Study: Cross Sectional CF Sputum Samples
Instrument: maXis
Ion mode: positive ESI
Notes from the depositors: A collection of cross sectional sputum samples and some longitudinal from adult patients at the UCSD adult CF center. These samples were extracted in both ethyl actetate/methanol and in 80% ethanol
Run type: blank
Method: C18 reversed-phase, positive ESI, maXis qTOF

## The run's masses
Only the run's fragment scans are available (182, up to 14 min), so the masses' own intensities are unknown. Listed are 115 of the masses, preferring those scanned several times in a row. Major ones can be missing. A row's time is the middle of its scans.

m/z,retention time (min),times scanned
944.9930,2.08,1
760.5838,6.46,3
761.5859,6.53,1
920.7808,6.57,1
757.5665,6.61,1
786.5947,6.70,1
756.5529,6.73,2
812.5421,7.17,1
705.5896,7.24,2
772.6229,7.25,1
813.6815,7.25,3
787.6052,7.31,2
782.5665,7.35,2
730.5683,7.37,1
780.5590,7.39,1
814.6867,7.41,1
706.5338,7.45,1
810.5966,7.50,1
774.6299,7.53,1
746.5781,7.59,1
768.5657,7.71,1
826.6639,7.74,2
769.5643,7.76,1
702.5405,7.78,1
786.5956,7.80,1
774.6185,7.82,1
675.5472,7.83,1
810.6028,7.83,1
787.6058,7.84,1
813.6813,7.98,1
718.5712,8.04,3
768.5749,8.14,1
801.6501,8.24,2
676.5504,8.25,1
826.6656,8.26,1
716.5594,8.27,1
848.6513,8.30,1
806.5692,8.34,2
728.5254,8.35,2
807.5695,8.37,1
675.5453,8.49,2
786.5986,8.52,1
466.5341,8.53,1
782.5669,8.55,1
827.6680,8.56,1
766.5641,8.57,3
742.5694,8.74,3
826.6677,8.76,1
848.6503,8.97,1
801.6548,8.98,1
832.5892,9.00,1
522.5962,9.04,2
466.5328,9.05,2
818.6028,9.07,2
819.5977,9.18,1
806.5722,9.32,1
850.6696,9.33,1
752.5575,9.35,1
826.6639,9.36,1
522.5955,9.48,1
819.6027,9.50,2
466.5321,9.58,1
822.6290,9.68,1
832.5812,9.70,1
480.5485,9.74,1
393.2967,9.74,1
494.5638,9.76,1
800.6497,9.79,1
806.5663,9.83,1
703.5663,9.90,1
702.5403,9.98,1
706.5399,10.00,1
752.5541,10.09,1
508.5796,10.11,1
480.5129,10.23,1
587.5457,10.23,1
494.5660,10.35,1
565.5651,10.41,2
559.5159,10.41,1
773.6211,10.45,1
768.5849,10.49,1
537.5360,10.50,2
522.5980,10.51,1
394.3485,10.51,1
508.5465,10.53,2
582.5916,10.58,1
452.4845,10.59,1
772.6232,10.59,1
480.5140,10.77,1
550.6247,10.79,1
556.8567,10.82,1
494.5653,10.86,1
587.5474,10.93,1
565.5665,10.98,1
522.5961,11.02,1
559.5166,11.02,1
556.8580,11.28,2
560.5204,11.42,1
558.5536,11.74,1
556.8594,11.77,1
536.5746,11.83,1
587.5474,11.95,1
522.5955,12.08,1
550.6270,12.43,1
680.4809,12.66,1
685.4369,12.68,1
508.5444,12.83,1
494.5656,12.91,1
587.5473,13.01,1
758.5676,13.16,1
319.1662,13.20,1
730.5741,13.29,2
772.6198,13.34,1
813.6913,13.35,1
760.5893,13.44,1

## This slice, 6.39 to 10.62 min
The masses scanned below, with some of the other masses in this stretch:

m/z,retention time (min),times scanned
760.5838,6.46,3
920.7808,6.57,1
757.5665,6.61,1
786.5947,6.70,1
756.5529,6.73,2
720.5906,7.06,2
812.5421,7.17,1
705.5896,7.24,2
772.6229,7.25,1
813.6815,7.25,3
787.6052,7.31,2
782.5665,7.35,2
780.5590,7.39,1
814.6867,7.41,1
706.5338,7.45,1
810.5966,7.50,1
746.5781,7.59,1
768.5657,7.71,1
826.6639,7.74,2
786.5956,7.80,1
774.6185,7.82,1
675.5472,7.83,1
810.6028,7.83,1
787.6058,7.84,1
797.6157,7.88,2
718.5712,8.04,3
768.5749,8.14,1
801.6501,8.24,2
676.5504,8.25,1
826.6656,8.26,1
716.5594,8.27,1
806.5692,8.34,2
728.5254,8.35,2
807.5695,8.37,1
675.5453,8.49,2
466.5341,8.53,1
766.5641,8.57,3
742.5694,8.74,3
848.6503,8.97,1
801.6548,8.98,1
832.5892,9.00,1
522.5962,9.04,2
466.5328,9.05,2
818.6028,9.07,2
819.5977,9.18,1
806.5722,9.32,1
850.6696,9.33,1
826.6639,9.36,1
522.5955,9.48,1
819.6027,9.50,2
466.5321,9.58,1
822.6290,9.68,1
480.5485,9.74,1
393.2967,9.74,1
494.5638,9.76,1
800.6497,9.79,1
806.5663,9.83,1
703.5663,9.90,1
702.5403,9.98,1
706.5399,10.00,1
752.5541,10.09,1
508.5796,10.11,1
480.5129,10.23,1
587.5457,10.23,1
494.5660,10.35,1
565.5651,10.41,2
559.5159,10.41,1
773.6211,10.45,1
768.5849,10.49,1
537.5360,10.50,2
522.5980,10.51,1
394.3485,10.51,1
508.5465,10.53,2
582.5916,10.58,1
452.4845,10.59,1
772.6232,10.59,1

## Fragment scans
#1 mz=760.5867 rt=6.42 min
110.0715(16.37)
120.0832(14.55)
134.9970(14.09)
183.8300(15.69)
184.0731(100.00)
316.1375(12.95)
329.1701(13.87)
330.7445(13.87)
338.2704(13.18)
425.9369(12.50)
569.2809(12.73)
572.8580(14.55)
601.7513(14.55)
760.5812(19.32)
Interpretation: Lipid: PC 34:1 (C42H82NO8P, [M+H]+). Sum composition; the individual chains are not resolved.
Peak assignments: 329.1701: C13H30O7P+; 338.2704: C20H36NO3+; 760.5812: C42H83NO8P+ precursor

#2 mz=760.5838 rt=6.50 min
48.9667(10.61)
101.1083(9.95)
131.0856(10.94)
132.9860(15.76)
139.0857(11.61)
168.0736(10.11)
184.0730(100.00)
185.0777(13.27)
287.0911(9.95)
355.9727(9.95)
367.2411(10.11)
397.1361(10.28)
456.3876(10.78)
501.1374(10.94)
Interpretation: [M+H]+ of PC 34:1, C42H82NO8P (rule-based lipid annotation). Sum composition; the individual chains are not resolved.
Peak assignments: 131.0856: C10H11+

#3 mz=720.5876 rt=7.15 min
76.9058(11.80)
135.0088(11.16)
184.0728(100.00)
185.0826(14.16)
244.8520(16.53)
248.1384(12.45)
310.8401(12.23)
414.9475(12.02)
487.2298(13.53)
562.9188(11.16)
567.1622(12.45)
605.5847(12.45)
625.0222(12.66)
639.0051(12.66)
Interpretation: Level 3: PC O-32:0 | C40H82NO7P | [M+H]+. Sum composition; the individual chains are not resolved.
Peak assignments: 185.0826: C12H11NO+•

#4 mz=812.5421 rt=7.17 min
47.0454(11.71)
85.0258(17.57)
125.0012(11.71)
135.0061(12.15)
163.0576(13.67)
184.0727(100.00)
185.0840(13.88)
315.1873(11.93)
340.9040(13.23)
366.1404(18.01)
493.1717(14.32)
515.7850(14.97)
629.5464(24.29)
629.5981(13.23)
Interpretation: Probably PC 36:5;O2, C44H78NO10P, as [M+H]+.

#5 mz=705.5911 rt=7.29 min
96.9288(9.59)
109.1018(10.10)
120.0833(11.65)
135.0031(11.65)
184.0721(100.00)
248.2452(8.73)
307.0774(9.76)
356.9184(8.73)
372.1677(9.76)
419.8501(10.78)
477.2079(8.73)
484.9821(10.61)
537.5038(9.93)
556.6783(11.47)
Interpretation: SM 34:0;O2, C39H81N2O6P, [M+H]+; sphingomyelin by its class-specific fragments. Sum composition; the individual chains are not resolved.
Peak assignments: 109.1018: C8H13+; 537.5038: C38H65O+

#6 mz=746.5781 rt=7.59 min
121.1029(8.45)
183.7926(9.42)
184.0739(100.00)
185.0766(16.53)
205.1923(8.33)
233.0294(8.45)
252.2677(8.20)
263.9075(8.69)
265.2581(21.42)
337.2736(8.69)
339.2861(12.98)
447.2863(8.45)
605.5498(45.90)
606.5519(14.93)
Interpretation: No annotation.

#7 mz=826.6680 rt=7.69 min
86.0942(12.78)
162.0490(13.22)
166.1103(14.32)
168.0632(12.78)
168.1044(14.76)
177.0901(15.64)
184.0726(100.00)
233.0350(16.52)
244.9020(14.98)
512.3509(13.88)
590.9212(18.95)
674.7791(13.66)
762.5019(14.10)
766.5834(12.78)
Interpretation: Lipid: PC O-40:3 (C48H92NO7P, [M+H]+).
Peak assignments: 177.0901: C11H13O2+; 233.0350: C12H10O3P+; 512.3509: C28H51NO5P+; 766.5834: C45H83O7P+•

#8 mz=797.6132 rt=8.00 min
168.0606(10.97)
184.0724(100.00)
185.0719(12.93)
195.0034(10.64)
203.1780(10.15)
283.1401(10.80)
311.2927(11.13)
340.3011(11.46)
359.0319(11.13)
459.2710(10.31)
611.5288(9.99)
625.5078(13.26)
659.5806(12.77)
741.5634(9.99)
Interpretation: Tentatively the lipid SM 40:4;O3 (C45H85N2O7P, [M+H]+).
Peak assignments: 203.1780: C15H23+; 283.1401: C10H24N2O5P+; 311.2927: C20H39O2+; 340.3011: C24H38N+; 459.2710: C23H42NO6P+•; 611.5288: C36H72N2O3P+

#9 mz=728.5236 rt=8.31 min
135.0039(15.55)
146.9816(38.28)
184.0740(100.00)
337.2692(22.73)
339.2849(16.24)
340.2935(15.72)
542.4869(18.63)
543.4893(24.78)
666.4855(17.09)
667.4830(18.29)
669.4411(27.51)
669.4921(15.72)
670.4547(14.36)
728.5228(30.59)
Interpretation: Tentative composition C38H76NNaO8P+. This ion alone may not settle the call.
Peak assignments: 146.9816: C2H5NaO4P+; 337.2692: C19H38NaO3+; 339.2849: C19H40NaO3+; 543.4893: C33H68O3P+; 728.5228: C38H76NNaO8P+ precursor

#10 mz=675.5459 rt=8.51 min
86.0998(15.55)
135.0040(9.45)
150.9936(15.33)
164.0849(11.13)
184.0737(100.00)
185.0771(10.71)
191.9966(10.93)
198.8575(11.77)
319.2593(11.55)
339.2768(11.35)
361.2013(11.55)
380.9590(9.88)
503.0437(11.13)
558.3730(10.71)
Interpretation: Level 3: SM 32:1;O2 | C37H75N2O6P | [M+H]+. Only the total of carbons and double bonds is known.
Peak assignments: 339.2768: C16H40N2O3P+

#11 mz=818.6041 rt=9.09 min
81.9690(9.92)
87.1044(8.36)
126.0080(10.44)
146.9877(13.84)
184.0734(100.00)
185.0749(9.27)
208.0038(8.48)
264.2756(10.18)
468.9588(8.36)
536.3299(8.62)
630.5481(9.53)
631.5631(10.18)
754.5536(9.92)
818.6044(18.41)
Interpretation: ether phosphatidylcholine; PC O-40:7; C48H84NO7P; [M+H]+. Sum composition; the individual chains are not resolved.
Peak assignments: 630.5481: C40H72NO4+; 631.5631: C41H75O4+; 754.5536: C46H77NO5P+; 818.6044: C48H85NO7P+ precursor

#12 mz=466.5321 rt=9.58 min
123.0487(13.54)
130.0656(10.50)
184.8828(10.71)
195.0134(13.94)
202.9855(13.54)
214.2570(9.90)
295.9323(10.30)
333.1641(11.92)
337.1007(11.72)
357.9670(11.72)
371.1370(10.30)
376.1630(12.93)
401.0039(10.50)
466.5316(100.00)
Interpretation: Tentative composition C32H68N+. This scan alone may not settle the call. Much of the strong signal is not assigned to this ion.

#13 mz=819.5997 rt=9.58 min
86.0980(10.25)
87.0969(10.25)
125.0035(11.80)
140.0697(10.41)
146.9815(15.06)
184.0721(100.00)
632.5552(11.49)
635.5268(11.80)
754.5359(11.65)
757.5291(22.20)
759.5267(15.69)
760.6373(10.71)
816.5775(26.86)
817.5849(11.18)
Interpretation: Tentatively the lipid SM 42:7;O3 (C47H83N2O7P, [M+H]+).
Peak assignments: 140.0697: C7H10NO2+; 754.5359: C45H75N2O5P+•; 757.5291: C44H74N2O6P+; 759.5267: C45H76O7P+ (loss of C2H8N2)

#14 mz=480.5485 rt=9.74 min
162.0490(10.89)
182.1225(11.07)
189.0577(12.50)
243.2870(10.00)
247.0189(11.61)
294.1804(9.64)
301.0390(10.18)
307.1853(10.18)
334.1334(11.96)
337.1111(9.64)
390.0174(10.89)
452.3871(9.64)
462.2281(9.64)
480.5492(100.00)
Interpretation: Tentative composition C33H70N+. This scan alone may not settle the call.

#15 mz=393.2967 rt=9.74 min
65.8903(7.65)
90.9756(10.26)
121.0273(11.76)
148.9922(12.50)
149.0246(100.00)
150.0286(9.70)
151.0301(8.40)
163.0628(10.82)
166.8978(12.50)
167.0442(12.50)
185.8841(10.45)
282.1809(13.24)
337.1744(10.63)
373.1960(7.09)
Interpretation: Tentative composition C22H42NaO4+. This scan alone may not settle the call.

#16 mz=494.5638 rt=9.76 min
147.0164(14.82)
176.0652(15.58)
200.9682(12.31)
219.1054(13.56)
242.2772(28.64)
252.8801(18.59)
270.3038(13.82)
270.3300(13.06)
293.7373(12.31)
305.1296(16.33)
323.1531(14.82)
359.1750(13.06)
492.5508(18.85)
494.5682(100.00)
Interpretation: Tentative composition C34H72N+. This scan alone may not settle the call. Much of the strong signal is not assigned to this ion.

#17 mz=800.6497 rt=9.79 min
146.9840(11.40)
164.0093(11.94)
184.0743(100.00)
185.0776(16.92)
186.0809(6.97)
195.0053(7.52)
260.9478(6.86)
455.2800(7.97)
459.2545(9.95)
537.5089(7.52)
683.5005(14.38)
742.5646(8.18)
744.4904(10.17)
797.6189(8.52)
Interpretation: Likely formula C46H90NO7P ([M+H]+, ion C46H91NO7P+).
Peak assignments: 146.9840: C4H4O4P+; 195.0053: C5H8O6P+

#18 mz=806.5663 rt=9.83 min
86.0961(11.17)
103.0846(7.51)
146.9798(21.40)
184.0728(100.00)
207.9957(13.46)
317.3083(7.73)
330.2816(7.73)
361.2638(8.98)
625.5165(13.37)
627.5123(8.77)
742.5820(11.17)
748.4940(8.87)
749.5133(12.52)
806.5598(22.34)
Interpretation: Likely formula C46H80NO8P ([M+H]+, ion C46H81NO8P+).
Peak assignments: 86.0961: C5H12N+; 748.4940: C42H71NO8P+ (loss of C4H10); 749.5133: C43H74O8P+ (loss of C3H7N); 806.5598: C46H81NO8P+ precursor

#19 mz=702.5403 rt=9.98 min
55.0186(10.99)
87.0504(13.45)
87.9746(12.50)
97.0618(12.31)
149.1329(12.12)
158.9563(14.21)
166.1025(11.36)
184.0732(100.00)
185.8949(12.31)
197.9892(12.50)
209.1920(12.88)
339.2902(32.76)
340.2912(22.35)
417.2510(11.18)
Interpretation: Tentative composition C39H77NO7P+.
Peak assignments: 55.0186: C3H3O+; 149.1329: C11H17+; 339.2902: C21H39O3+

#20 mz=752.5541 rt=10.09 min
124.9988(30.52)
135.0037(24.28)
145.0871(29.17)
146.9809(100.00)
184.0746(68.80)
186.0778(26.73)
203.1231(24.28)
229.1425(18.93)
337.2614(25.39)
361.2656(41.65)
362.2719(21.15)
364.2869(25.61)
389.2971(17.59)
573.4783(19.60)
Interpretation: Tentative composition C43H79NO7P+. This scan alone may not settle the call.

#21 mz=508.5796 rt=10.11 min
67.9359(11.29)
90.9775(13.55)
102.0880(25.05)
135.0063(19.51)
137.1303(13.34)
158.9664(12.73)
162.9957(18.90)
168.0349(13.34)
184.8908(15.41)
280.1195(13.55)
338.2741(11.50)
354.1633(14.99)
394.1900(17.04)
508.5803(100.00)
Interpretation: Tentative composition C35H74N+. This scan alone may not settle the call. Much of the strong signal is not assigned to this ion.

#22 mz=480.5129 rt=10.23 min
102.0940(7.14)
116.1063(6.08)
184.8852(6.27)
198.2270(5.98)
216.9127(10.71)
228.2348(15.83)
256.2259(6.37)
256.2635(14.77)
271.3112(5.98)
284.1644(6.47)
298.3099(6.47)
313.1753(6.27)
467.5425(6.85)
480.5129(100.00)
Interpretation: Tentative composition C32H66NO+. This scan alone may not settle the call.

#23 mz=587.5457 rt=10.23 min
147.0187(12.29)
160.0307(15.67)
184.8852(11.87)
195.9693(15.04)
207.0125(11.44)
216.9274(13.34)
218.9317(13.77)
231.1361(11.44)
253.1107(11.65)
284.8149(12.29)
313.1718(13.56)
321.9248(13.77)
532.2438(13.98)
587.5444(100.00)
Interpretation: Tentative composition C36H72N2NaO2+. This ion alone may not settle the call.

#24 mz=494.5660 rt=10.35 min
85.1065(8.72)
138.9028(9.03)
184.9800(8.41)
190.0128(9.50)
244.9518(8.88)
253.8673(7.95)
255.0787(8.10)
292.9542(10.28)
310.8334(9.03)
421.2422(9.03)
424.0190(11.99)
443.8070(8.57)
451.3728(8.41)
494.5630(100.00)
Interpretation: Tentative composition C34H72N+. This scan alone may not settle the call.

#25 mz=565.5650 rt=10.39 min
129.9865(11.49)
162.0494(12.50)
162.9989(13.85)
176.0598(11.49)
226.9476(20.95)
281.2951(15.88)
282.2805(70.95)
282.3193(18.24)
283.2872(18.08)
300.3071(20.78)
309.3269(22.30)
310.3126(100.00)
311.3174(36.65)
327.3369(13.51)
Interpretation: Ion formula C36H73N2O2+; adduct and structure open. This scan alone may not settle the call.

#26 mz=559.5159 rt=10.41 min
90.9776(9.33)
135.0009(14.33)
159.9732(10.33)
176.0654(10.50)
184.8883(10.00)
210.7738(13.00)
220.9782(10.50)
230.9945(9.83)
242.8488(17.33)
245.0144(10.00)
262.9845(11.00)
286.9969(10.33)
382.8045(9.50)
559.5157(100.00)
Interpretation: Tentative composition C34H68N2NaO2+. This ion alone may not settle the call.

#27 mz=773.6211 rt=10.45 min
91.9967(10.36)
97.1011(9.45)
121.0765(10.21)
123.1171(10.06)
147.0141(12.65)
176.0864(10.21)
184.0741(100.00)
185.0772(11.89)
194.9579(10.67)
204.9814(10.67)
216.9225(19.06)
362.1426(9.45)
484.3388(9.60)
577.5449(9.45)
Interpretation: By mass alone: 123.1171 C9H15+, 97.1011 C7H13+.

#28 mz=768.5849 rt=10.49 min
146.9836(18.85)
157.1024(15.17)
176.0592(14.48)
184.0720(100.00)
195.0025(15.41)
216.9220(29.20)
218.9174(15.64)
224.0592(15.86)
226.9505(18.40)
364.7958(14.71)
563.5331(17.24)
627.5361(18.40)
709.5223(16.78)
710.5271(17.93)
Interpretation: Tentative composition C44H83NO7P+. This scan alone may not settle the call. Much of the strong signal is not assigned to this ion.

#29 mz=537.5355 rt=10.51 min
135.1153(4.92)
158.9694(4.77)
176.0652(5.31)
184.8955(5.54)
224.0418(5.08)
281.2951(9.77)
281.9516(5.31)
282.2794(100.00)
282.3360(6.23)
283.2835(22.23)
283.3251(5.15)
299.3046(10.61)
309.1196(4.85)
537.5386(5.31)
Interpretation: Tentative composition C34H69N2O2+.
Peak assignments: 281.2951: C18H37N2+; 282.2794: C18H36NO+; 299.3046: C18H39N2O+; 537.5386: C34H69N2O2+ precursor
Structure candidates for C34H68N2O2 [M+H]+, most likely first: N-[2-(hexadecanoylamino)ethyl]hexadecanamide, CCCCCCCCCCCCCCCC(=O)NCCNC(=O)CCCCCCCCCCCCCCC, p=37%; 2-hexyl-N-[2-(2-hexyldecanoylamino)ethyl]decanamide, CCCCCCCCC(CCCCCC)C(=O)NCCNC(=O)C(CCCCCC)CCCCCCCC, p=3%; other, p=60%

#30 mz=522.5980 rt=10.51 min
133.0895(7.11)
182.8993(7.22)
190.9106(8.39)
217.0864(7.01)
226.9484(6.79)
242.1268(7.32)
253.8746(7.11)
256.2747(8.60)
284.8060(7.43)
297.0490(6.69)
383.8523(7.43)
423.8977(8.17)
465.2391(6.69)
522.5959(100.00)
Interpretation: Tentative composition C36H76N+. This scan alone may not settle the call.

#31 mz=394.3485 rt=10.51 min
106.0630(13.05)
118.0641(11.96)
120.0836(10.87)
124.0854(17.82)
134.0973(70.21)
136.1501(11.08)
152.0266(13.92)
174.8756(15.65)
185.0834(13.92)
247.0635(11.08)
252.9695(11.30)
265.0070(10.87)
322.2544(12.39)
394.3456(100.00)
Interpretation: Tentative composition C28H44N+. The call may need more than this one scan.

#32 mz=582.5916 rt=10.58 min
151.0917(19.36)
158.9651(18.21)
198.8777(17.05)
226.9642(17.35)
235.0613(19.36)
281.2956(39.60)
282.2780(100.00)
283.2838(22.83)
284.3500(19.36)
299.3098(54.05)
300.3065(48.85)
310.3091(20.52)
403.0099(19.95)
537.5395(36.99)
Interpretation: Tentative composition C36H76N3O2+. This ion alone may not settle the call. Much of the strong signal is not assigned to this ion.

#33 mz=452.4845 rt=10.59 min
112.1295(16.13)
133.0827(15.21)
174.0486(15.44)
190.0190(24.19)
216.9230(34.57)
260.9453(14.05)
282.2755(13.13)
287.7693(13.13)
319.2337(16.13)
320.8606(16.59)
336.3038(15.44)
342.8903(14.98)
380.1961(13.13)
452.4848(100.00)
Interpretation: Tentative composition C30H62NO+. This scan alone may not settle the call. Much of the strong signal is not assigned to this ion.

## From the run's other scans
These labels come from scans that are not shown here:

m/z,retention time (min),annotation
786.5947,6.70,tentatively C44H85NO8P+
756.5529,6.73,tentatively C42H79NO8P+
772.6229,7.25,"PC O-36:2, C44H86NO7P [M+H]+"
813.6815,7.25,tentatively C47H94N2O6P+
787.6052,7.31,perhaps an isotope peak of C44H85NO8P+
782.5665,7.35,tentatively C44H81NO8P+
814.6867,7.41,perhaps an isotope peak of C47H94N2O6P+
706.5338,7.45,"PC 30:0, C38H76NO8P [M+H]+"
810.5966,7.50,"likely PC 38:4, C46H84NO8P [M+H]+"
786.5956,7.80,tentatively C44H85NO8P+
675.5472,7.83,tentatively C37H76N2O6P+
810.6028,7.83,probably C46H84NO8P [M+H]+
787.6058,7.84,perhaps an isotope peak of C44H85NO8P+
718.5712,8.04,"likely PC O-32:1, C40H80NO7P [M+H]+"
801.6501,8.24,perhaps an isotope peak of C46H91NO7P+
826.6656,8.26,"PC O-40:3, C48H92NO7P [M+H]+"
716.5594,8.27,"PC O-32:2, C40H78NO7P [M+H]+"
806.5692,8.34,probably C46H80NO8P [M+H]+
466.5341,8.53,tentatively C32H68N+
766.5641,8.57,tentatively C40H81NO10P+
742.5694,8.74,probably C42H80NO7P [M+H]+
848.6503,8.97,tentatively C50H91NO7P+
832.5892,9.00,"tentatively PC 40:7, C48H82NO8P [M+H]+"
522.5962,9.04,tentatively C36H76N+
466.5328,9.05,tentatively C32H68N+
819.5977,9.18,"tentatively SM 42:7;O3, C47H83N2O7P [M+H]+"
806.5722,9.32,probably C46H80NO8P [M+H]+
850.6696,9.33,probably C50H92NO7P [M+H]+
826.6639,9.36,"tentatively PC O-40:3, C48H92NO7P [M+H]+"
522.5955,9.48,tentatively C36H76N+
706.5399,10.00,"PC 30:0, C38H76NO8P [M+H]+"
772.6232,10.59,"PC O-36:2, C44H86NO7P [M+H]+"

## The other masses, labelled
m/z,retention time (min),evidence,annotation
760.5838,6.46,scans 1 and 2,"PC 34:1, C42H82NO8P [M+H]+"
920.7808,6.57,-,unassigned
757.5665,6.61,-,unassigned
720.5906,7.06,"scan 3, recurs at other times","PC O-32:0, C40H82NO7P [M+H]+ (perhaps background, or a peak's tail)"
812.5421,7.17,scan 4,"likely PC 36:5;O2, C44H78NO10P [M+H]+"
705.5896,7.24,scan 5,"SM 34:0;O2, C39H81N2O6P [M+H]+"
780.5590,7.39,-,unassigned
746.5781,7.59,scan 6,unassigned
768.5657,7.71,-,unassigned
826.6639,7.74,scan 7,"PC O-40:3, C48H92NO7P [M+H]+"
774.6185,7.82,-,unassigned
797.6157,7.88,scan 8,"tentatively SM 40:4;O3, C45H85N2O7P [M+H]+"
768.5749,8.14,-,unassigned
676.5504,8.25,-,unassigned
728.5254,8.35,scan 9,tentatively C38H76NNaO8P+
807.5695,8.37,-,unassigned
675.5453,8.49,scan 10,"SM 32:1;O2, C37H75N2O6P [M+H]+"
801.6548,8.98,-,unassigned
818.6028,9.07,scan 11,"PC O-40:7, C48H84NO7P [M+H]+"
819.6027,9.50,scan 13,"tentatively SM 42:7;O3, C47H83N2O7P [M+H]+"
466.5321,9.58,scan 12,tentatively C32H68N+ (the spectrum may be mixed)
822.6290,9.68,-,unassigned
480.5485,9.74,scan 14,tentatively C33H70N+
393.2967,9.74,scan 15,tentatively C22H42NaO4+
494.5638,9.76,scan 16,tentatively C34H72N+ (the spectrum may be mixed)
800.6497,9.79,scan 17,probably C46H90NO7P [M+H]+
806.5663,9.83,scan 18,probably C46H80NO8P [M+H]+
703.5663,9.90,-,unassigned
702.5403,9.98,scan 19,tentatively C39H77NO7P+
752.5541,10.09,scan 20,tentatively C43H79NO7P+
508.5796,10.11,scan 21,tentatively C35H74N+ (the spectrum may be mixed)
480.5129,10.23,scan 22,tentatively C32H66NO+
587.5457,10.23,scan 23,tentatively C36H72N2NaO2+
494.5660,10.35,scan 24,tentatively C34H72N+
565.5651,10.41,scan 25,probably C36H73N2O2+
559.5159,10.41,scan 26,tentatively C34H68N2NaO2+
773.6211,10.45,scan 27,unassigned
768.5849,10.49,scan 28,tentatively C44H83NO7P+ (the spectrum may be mixed)
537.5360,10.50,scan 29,tentatively C34H69N2O2+
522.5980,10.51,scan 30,tentatively C36H76N+
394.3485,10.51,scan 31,tentatively C28H44N+
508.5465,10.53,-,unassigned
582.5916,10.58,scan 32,tentatively C36H76N3O2+ (the spectrum may be mixed)
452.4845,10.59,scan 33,tentatively C30H62NO+ (the spectrum may be mixed)